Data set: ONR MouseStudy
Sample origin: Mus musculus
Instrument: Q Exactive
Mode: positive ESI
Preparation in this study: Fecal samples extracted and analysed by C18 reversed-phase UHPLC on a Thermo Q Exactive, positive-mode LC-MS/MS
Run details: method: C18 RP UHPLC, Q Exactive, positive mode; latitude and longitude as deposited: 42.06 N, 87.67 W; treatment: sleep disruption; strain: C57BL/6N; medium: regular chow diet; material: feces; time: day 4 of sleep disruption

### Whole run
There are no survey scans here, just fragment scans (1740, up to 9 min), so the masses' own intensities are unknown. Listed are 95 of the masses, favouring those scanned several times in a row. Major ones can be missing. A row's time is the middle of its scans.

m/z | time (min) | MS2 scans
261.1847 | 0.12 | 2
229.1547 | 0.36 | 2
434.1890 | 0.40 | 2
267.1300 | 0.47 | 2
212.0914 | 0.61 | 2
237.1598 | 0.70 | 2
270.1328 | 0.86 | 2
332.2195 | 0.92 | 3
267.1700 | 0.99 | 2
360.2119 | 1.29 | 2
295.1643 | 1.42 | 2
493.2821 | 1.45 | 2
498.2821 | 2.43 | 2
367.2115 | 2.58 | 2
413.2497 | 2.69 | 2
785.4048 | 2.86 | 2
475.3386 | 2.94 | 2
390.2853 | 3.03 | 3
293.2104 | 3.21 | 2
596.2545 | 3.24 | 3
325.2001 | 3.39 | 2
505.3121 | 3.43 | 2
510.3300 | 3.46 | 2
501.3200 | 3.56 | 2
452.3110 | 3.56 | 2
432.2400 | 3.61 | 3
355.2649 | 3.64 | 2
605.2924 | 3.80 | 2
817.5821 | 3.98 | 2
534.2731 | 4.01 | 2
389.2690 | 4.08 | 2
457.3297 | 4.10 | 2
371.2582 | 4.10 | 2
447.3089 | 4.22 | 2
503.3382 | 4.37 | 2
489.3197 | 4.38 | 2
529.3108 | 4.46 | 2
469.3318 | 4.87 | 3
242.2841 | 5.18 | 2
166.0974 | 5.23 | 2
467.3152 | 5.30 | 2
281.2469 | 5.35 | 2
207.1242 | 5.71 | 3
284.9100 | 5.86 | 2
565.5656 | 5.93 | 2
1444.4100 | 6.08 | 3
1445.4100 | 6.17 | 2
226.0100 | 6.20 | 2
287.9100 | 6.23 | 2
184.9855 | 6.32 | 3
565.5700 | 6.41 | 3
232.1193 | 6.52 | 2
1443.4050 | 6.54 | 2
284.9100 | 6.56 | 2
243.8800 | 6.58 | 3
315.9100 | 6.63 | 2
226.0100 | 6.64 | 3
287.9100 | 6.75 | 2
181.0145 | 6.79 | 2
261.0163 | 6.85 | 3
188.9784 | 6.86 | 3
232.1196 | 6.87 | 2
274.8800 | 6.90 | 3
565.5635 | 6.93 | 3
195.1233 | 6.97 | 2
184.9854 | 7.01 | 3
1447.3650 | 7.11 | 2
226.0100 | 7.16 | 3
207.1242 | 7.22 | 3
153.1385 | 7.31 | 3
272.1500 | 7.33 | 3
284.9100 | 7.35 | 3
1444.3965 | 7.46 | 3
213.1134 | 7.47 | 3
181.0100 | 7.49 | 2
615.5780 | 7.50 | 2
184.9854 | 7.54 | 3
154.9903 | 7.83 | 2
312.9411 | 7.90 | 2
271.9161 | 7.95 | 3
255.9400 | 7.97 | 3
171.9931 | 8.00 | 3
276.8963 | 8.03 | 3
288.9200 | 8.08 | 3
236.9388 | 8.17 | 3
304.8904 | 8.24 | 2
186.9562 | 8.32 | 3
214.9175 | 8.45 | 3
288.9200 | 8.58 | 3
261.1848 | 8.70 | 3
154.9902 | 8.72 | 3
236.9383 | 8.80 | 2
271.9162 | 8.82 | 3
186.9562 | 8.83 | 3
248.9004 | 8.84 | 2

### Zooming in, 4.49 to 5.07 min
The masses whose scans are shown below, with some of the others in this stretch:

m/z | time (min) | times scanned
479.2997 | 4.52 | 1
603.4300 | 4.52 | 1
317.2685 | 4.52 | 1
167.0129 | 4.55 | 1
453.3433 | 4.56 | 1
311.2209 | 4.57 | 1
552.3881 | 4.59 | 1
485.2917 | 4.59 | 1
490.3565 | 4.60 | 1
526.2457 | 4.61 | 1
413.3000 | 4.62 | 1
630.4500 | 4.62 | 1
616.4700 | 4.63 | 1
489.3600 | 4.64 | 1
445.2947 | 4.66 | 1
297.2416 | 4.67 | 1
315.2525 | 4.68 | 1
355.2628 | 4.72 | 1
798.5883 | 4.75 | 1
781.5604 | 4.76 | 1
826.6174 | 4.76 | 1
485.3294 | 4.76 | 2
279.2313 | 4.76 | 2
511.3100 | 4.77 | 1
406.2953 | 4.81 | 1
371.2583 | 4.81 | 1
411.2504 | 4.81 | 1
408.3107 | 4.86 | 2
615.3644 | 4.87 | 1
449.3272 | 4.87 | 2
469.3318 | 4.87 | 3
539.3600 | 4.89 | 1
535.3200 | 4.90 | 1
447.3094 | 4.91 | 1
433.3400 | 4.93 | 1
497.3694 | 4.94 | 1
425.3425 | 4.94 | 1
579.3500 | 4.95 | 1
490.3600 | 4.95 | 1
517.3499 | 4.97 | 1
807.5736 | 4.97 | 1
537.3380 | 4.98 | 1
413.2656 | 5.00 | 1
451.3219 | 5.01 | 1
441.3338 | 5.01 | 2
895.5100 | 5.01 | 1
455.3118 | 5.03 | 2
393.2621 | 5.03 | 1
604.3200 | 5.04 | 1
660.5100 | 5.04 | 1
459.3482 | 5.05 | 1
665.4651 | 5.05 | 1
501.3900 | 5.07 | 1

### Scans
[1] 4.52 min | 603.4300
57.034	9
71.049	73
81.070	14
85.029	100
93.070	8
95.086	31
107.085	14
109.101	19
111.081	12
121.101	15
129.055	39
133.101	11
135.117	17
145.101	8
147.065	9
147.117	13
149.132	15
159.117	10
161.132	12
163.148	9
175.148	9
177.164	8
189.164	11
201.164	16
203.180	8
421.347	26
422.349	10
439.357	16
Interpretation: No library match. Formula: undetermined. Small ions: 163.148 C12H19+, 161.132 C12H17+, 159.117 C12H15+, 149.132 C11H17+, 147.117 C11H15+, 145.101 C11H13+, 135.117 C10H15+, 133.101 C10H13+, 121.101 C9H13+, 111.081 C7H11O+, 109.101 C8H13+, 107.085 C8H11+, 95.086 C7H11+, 93.070 C7H9+, 85.029 C4H5O2+, 81.070 C6H9+, 71.049 C4H7O+, 57.034 C3H5O+.

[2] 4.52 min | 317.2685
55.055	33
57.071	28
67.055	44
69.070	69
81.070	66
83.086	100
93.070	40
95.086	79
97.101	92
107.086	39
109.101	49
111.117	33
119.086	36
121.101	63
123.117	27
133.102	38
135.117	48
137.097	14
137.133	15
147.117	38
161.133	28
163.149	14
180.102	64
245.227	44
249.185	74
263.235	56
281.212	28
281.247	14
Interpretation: Likely formula C18H36O4 ([M+H]+, ion C18H37O4+). Likely class: Fatty Acyls.
Peak formulas, by exact mass: 281.247 = C18H33O2+ (loss of 2 H2O); 245.227 = C18H29+; 163.149 = C12H19+; 161.133 = C12H17+; 147.117 = C11H15+; 137.133 = C10H17+; 137.097 = C9H13O+; 135.117 = C10H15+; 133.102 = C10H13+; 123.117 = C9H15+; 121.101 = C9H13+; 119.086 = C9H11+; 111.117 = C8H15+; 109.101 = C8H13+; 107.086 = C8H11+; 97.101 = C7H13+; 95.086 = C7H11+; 93.070 = C7H9+; 83.086 = C6H11+; 81.070 = C6H9+; 69.070 = C5H9+; 67.055 = C5H7+; 57.071 = C4H9+; 55.055 = C4H7+

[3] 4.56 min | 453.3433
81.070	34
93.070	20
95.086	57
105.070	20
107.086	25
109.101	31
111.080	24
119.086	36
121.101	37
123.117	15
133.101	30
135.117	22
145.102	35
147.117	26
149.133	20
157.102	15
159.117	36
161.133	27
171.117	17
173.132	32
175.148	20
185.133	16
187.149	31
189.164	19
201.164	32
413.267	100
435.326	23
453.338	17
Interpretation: Ion formula probably C24H45N4O4+. This spectrum alone may not be enough to confirm it.
Ranked candidates for C24H44N4O4 [M+H]+: 0.24 O=C1CCCCCNC(=O)CCCCCNC(=O)CCCCCNC(=O)CCCCCN1; 0.76 none of these
Peak formulas, by exact mass: 201.164 = C15H21+; 189.164 = C14H21+; 187.149 = C14H19+; 185.133 = C14H17+; 175.148 = C13H19+; 173.132 = C13H17+; 171.117 = C13H15+; 161.133 = C12H17+; 159.117 = C12H15+; 157.102 = C12H13+; 149.133 = C11H17+; 147.117 = C11H15+; 145.102 = C11H13+; 135.117 = C10H15+; 133.101 = C10H13+; 123.117 = C9H15+; 121.101 = C9H13+; 119.086 = C9H11+; 111.080 = C7H11O+; 109.101 = C8H13+; 107.086 = C8H11+; 105.070 = C8H9+; 95.086 = C7H11+; 93.070 = C7H9+; 81.070 = C6H9+

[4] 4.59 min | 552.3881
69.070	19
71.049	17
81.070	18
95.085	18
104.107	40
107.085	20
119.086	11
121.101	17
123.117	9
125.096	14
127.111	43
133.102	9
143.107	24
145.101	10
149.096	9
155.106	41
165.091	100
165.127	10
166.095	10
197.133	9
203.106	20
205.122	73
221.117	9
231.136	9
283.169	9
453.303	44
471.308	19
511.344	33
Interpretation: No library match. Formula: undetermined. Small ions: 149.096 C10H13O+, 145.101 C11H13+, 143.107 C8H15O2+, 133.102 C10H13+, 123.117 C9H15+, 121.101 C9H13+, 119.086 C9H11+, 107.085 C8H11+, 104.107 C5H14NO+, 95.085 C7H11+, 81.070 C6H9+, 71.049 C4H7O+, 69.070 C5H9+. Often a marker: 104.107 (choline); isomers are possible.

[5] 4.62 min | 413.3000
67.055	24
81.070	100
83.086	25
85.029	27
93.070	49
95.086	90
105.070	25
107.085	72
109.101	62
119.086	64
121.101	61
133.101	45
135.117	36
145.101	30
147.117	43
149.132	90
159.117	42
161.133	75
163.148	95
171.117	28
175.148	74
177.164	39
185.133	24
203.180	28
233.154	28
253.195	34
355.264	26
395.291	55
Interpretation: Precursor ion composition C22H41N2O5+; no structure assigned.
Peak formulas, by exact mass: 395.291 = C22H39N2O4+ (loss of H2O); 253.195 = C19H25+; 203.180 = C15H23+; 185.133 = C14H17+; 177.164 = C13H21+; 175.148 = C13H19+; 171.117 = C13H15+; 163.148 = C12H19+; 161.133 = C12H17+; 159.117 = C12H15+; 149.132 = C11H17+; 147.117 = C11H15+; 145.101 = C11H13+; 135.117 = C10H15+; 133.101 = C10H13+; 121.101 = C9H13+; 119.086 = C9H11+; 109.101 = C8H13+; 107.085 = C8H11+; 105.070 = C8H9+; 95.086 = C7H11+; 93.070 = C7H9+; 85.029 = C4H5O2+; 83.086 = C6H11+; 81.070 = C6H9+; 67.055 = C5H7+

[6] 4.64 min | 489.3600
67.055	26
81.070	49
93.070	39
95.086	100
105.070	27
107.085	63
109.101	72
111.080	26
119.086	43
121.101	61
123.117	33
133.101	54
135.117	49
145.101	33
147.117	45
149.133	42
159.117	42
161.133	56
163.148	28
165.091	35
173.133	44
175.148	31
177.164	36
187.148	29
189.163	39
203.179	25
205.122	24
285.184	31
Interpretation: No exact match. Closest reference: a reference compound, CC(C(O)C=CC(C)(C)O)C1CCC2(C)C3C(=O)C=C4C(CCC(O)C4(C)C)C3(C)CCC12C ([M+H]+ 473.3625), shifted by +15.9949 (+O). (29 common, 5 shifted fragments) So [M+H]+ of C30H48O5. Reads as an extra oxygen (hydroxylated or oxidized form). The scaffold is a hypothesis.
Peak formulas, by exact mass: 205.122 = C13H17O2+; 189.163 = C14H21+; 187.148 = C14H19+; 175.148 = C13H19+; 173.133 = C13H17+; 165.091 = C10H13O2+; 163.148 = C12H19+; 161.133 = C12H17+; 159.117 = C12H15+; 149.133 = C11H17+; 147.117 = C11H15+; 145.101 = C11H13+; 135.117 = C10H15+; 133.101 = C10H13+; 123.117 = C9H15+; 121.101 = C9H13+; 119.086 = C9H11+; 111.080 = C7H11O+; 109.101 = C8H13+; 107.085 = C8H11+; 105.070 = C8H9+; 95.086 = C7H11+; 93.070 = C7H9+; 81.070 = C6H9+; 67.055 = C5H7+

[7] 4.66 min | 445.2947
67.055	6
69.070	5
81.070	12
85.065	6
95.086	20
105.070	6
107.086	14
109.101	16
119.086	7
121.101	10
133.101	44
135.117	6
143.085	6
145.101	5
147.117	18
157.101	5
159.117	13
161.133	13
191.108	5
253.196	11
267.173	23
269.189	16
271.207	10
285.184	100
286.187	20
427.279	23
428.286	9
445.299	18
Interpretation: Ion formula C27H41O5+; adduct and structure open.
Peak formulas, by exact mass: 445.299 = C27H41O5+ precursor; 285.184 = C19H25O2+; 269.189 = C19H25O+; 267.173 = C19H23O+; 253.196 = C19H25+; 191.108 = C12H15O2+; 161.133 = C12H17+; 159.117 = C12H15+; 157.101 = C12H13+; 147.117 = C11H15+; 145.101 = C11H13+; 143.085 = C11H11+; 135.117 = C10H15+; 133.101 = C10H13+; 121.101 = C9H13+; 119.086 = C9H11+; 109.101 = C8H13+; 107.086 = C8H11+; 105.070 = C8H9+; 95.086 = C7H11+; 85.065 = C5H9O+; 81.070 = C6H9+; 69.070 = C5H9+; 67.055 = C5H7+

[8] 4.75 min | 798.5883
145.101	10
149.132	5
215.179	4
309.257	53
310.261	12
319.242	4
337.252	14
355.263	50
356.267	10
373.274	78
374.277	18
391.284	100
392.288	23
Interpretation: [2M+NH4]+ of C24H38O4; probably 12-Ketolithocholic acid, CC(CCC(=O)O)C1CCC2C3CCC4CC(O)CCC4(C)C3CC(=O)C12C or a near isomer. Likely class: Steroids and steroid derivatives. This ion alone may not settle the call.
Peak formulas, by exact mass: 391.284 = C24H39O4+; 373.274 = C24H37O3+; 355.263 = C24H35O2+; 337.252 = C24H33O+; 319.242 = C24H31+; 309.257 = C23H33+; 215.179 = C16H23+; 149.132 = C11H17+; 145.101 = C11H13+

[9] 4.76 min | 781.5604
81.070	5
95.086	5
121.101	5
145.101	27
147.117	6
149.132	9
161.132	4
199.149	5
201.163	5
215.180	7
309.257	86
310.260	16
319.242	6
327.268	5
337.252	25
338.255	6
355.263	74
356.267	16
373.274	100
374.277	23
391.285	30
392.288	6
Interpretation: Comes out with scan 8, and the two masses fit one molecule, C24H38O4, as [2M+NH4]+ there and [2M+H]+ here. So this ion is probably C48H77O8+.
Peak formulas, by exact mass: 391.285 = C24H39O4+; 373.274 = C24H37O3+; 355.263 = C24H35O2+; 337.252 = C24H33O+; 327.268 = C23H35O+; 319.242 = C24H31+; 309.257 = C23H33+; 215.180 = C16H23+; 201.163 = C15H21+; 199.149 = C15H19+; 161.132 = C12H17+; 149.132 = C11H17+; 147.117 = C11H15+; 145.101 = C11H13+; 121.101 = C9H13+; 95.086 = C7H11+; 81.070 = C6H9+

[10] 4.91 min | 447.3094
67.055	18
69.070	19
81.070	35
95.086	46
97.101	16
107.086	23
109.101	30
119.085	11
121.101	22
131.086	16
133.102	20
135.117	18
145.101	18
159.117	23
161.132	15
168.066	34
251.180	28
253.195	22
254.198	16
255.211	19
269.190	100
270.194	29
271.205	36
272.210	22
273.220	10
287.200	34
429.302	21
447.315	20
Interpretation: Ion formula C27H43O5+; adduct and structure open.
Peak formulas, by exact mass: 447.315 = C27H43O5+ precursor; 287.200 = C19H27O2+; 273.220 = C19H29O+; 271.205 = C19H27O+; 269.190 = C19H25O+; 255.211 = C19H27+; 253.195 = C19H25+; 161.132 = C12H17+; 159.117 = C12H15+; 145.101 = C11H13+; 135.117 = C10H15+; 133.102 = C10H13+; 131.086 = C10H11+; 121.101 = C9H13+; 119.085 = C9H11+; 109.101 = C8H13+; 107.086 = C8H11+; 97.101 = C7H13+; 95.086 = C7H11+; 81.070 = C6H9+; 69.070 = C5H9+; 67.055 = C5H7+

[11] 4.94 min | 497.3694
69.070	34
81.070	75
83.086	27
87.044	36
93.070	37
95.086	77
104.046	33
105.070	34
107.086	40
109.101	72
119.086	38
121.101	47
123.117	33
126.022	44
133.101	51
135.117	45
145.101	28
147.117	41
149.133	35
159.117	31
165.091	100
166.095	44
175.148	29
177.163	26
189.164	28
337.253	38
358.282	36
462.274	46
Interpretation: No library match. Candidate ion formulas, none certain: C26H49N4O5+, score 0.12. Small ions: 159.117 C12H15+, 149.133 C11H17+, 147.117 C11H15+, 145.101 C11H13+, 135.117 C10H15+, 133.101 C10H13+, 123.117 C9H15+, 121.101 C9H13+, 119.086 C9H11+, 109.101 C8H13+, 107.086 C8H11+, 105.070 C8H9+, 95.086 C7H11+, 93.070 C7H9+, 87.044 C4H7O2+, 83.086 C6H11+, 81.070 C6H9+, 69.070 C5H9+.

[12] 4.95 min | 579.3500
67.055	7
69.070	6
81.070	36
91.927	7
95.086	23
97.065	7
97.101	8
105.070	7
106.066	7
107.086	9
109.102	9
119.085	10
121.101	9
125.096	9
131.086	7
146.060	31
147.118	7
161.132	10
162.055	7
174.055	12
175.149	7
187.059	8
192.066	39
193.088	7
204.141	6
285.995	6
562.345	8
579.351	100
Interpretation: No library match. Formula: undetermined. Small ions: 161.132 C12H17+, 131.086 C10H11+, 125.096 C8H13O+, 121.101 C9H13+, 119.085 C9H11+, 109.102 C8H13+, 107.086 C8H11+, 105.070 C8H9+, 97.101 C7H13+, 97.065 C6H9O+, 95.086 C7H11+, 81.070 C6H9+, 69.070 C5H9+, 67.055 C5H7+.

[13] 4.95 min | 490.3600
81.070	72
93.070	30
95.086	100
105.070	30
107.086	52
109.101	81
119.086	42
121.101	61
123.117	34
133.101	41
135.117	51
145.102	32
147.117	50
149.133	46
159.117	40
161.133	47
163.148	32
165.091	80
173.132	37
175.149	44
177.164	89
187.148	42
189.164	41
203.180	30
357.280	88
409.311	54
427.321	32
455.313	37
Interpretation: Ion formula probably C30H49O5+. What was isolated is the M+1 isotope of that ion.

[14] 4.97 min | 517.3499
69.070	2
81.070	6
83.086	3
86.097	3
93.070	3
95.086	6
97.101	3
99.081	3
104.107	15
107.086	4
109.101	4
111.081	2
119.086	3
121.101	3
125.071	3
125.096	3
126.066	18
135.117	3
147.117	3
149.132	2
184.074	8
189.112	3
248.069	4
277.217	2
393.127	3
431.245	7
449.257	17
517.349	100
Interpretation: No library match. Formula: undetermined. Small ions: 149.132 C11H17+, 147.117 C11H15+, 135.117 C10H15+, 121.101 C9H13+, 119.086 C9H11+, 111.081 C7H11O+, 109.101 C8H13+, 107.086 C8H11+, 104.107 C5H14NO+, 99.081 C6H11O+, 97.101 C7H13+, 95.086 C7H11+, 93.070 C7H9+, 86.097 C5H12N+, 83.086 C6H11+, 81.070 C6H9+, 69.070 C5H9+. Often a marker: 104.107 (choline); isomers are possible.

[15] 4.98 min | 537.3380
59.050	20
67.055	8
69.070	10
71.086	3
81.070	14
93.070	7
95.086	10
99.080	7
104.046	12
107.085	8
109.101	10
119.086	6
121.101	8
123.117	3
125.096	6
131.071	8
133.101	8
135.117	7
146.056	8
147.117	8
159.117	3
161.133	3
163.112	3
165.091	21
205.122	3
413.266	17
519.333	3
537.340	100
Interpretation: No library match. Formula: undetermined. Small ions: 161.133 C12H17+, 159.117 C12H15+, 147.117 C11H15+, 135.117 C10H15+, 133.101 C10H13+, 131.071 C6H11O3+, 125.096 C8H13O+, 123.117 C9H15+, 121.101 C9H13+, 119.086 C9H11+, 109.101 C8H13+, 107.085 C8H11+, 99.080 C6H11O+, 95.086 C7H11+, 93.070 C7H9+, 81.070 C6H9+, 71.086 C5H11+, 69.070 C5H9+, 67.055 C5H7+, 59.050 C3H7O+.

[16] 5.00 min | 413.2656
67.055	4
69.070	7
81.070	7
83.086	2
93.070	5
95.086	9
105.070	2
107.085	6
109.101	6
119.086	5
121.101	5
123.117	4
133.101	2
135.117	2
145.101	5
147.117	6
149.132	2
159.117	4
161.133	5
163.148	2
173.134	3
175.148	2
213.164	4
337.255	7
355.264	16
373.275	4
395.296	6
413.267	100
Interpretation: Ion formula probably C24H38NaO4+.
Ranked candidates for C24H38O4 [M+Na]+: 0.20 Apocholic acid, CC(CCC(=O)O)C1CCC2=C3CCC4CC(O)CCC4(C)C3CC(O)C21C; 0.10 7alpha-hydroxy-3-oxo-5beta-cholan-24-oate, CC(CCC(=O)O)C1CCC2C3C(O)CC4CC(=O)CCC4(C)C3CCC12C; 0.06 3beta,6beta-Dihydroxychol-4-en-24-oic Acid, CC(CCC(=O)O)C1CCC2C3CC(O)C4=CC(O)CCC4(C)C3CCC12C; 0.04 COC(=O)CC(C)C1CCC2C3C(O)CC4CC(=O)CCC4(C)C3CCC12C; 0.60 none of these
Peak formulas, by exact mass: 413.267 = C24H38NaO4+ precursor; 373.275 = C24H37O3+ (loss of HNaO); 355.264 = C24H35O2+; 213.164 = C16H21+; 175.148 = C13H19+; 163.148 = C12H19+; 161.133 = C12H17+; 159.117 = C12H15+; 149.132 = C11H17+; 147.117 = C11H15+; 145.101 = C11H13+; 135.117 = C10H15+; 133.101 = C10H13+; 123.117 = C9H15+; 121.101 = C9H13+; 119.086 = C9H11+; 109.101 = C8H13+; 107.085 = C8H11+; 105.070 = C8H9+; 95.086 = C7H11+; 93.070 = C7H9+; 83.086 = C6H11+; 81.070 = C6H9+; 69.070 = C5H9+; 67.055 = C5H7+

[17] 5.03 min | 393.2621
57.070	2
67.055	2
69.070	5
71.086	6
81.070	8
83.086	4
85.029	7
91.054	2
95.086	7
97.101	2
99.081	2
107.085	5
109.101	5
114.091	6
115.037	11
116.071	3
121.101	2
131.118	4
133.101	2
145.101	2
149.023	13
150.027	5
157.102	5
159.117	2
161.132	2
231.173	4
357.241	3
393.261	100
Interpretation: Likely formula C21H38O5 ([M+Na]+, ion C21H38NaO5+).
Peak formulas, by exact mass: 393.261 = C21H38NaO5+ precursor; 231.173 = C14H24NaO+; 161.132 = C12H17+; 159.117 = C12H15+; 157.102 = C12H13+; 145.101 = C11H13+; 133.101 = C10H13+; 121.101 = C9H13+; 115.037 = C3H8NaO3+; 109.101 = C8H13+; 107.085 = C8H11+; 99.081 = C6H11O+; 97.101 = C7H13+; 95.086 = C7H11+; 91.054 = C7H7+; 85.029 = C4H5O2+; 83.086 = C6H11+; 81.070 = C6H9+; 71.086 = C5H11+; 69.070 = C5H9+; 67.055 = C5H7+; 57.070 = C4H9+

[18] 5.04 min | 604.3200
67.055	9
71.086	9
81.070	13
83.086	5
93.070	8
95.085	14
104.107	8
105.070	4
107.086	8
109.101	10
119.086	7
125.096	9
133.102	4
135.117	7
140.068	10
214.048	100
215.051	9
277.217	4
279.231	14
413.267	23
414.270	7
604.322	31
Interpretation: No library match. Formula: undetermined. Small ions: 135.117 C10H15+, 125.096 C8H13O+, 119.086 C9H11+, 109.101 C8H13+, 107.086 C8H11+, 104.107 C5H14NO+, 95.085 C7H11+, 93.070 C7H9+, 81.070 C6H9+, 71.086 C5H11+, 67.055 C5H7+.

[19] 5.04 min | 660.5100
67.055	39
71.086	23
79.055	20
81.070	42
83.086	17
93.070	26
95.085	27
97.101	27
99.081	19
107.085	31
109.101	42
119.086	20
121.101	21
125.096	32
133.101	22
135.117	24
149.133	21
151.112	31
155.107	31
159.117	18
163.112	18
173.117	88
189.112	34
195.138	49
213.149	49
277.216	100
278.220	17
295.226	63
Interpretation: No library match. Candidate ion formulas, none certain: C40H71NO4P+, score 0.14. Small ions: 163.112 C11H15O+, 159.117 C12H15+, 155.107 C9H15O2+, 151.112 C10H15O+, 149.133 C11H17+, 135.117 C10H15+, 133.101 C10H13+, 125.096 C8H13O+, 121.101 C9H13+, 119.086 C9H11+, 109.101 C8H13+, 107.085 C8H11+, 99.081 C6H11O+, 97.101 C7H13+, 95.085 C7H11+, 93.070 C7H9+, 83.086 C6H11+, 81.070 C6H9+, 79.055 C6H7+, 71.086 C5H11+, 67.055 C5H7+.

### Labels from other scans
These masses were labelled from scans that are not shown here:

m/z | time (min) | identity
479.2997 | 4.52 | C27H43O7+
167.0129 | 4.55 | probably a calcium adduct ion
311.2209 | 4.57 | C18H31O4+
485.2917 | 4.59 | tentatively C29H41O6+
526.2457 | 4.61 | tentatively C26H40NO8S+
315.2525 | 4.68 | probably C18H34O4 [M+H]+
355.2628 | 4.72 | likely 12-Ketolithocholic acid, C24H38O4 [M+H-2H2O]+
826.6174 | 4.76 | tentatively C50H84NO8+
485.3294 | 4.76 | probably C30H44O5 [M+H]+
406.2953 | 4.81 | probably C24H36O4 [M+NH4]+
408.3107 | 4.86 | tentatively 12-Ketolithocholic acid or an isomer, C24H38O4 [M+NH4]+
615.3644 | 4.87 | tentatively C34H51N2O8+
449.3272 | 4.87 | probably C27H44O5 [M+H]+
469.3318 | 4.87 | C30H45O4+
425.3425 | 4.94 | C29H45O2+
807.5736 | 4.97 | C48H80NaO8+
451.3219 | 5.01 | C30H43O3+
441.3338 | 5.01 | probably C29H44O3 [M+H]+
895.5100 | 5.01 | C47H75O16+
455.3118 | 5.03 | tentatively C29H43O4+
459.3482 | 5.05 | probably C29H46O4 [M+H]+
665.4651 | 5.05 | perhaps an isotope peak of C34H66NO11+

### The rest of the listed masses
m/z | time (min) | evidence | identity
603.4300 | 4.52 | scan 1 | not assigned
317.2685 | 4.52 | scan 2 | probably C18H36O4 [M+H]+
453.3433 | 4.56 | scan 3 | tentatively C24H45N4O4+
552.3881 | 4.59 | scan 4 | not assigned
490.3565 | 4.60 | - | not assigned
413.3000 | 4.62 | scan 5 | C22H41N2O5+
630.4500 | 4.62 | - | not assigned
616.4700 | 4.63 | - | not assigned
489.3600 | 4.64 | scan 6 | probably C30H48O5 [M+H]+
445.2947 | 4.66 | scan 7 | C27H41O5+
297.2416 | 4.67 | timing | probably [M+H-H2O]+ of the molecule that gives 315.2525 (C18H34O4)
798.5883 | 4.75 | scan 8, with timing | probably [2M+NH4]+ of the molecule that gives 355.2628 (likely 12-Ketolithocholic acid)
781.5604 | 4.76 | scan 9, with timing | probably [2M+H]+ of the molecule that gives 355.2628 (likely 12-Ketolithocholic acid)
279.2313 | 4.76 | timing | probably [M+H-2H2O]+ of the molecule that gives 315.2525 (C18H34O4)
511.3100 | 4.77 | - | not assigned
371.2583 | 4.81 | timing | probably [M+H-H2O]+ of the molecule that gives 406.2953 (C24H36O4)
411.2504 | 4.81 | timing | probably [M+Na]+ of the molecule that gives 406.2953 (C24H36O4)
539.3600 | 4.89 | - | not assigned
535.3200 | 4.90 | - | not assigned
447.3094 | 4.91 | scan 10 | C27H43O5+
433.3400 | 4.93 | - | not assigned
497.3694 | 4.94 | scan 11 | not assigned
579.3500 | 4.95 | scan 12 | not assigned
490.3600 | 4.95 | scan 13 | perhaps an isotope peak of C30H49O5+
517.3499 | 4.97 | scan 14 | not assigned
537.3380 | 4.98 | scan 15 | not assigned
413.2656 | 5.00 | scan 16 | tentatively C24H38NaO4+
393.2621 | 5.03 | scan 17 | probably C21H38O5 [M+Na]+
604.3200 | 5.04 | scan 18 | not assigned
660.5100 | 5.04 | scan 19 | not assigned
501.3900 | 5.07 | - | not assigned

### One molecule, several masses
- At 4.68 min, 3 masses probably come from one molecule, C18H34O4: 315.2525 [M+H]+, 297.2416 [M+H-H2O]+ and 279.2313 [M+H-2H2O]+.
- At 4.72 min, 3 masses probably come from one molecule, likely 12-Ketolithocholic acid (C24H38O4): 355.2628 [M+H-2H2O]+, 781.5604 [2M+H]+ and 798.5883 [2M+NH4]+.
- At 4.81 min, 3 masses probably come from one molecule, C24H36O4: 406.2953 [M+NH4]+, 411.2504 [M+Na]+ and 371.2583 [M+H-H2O]+.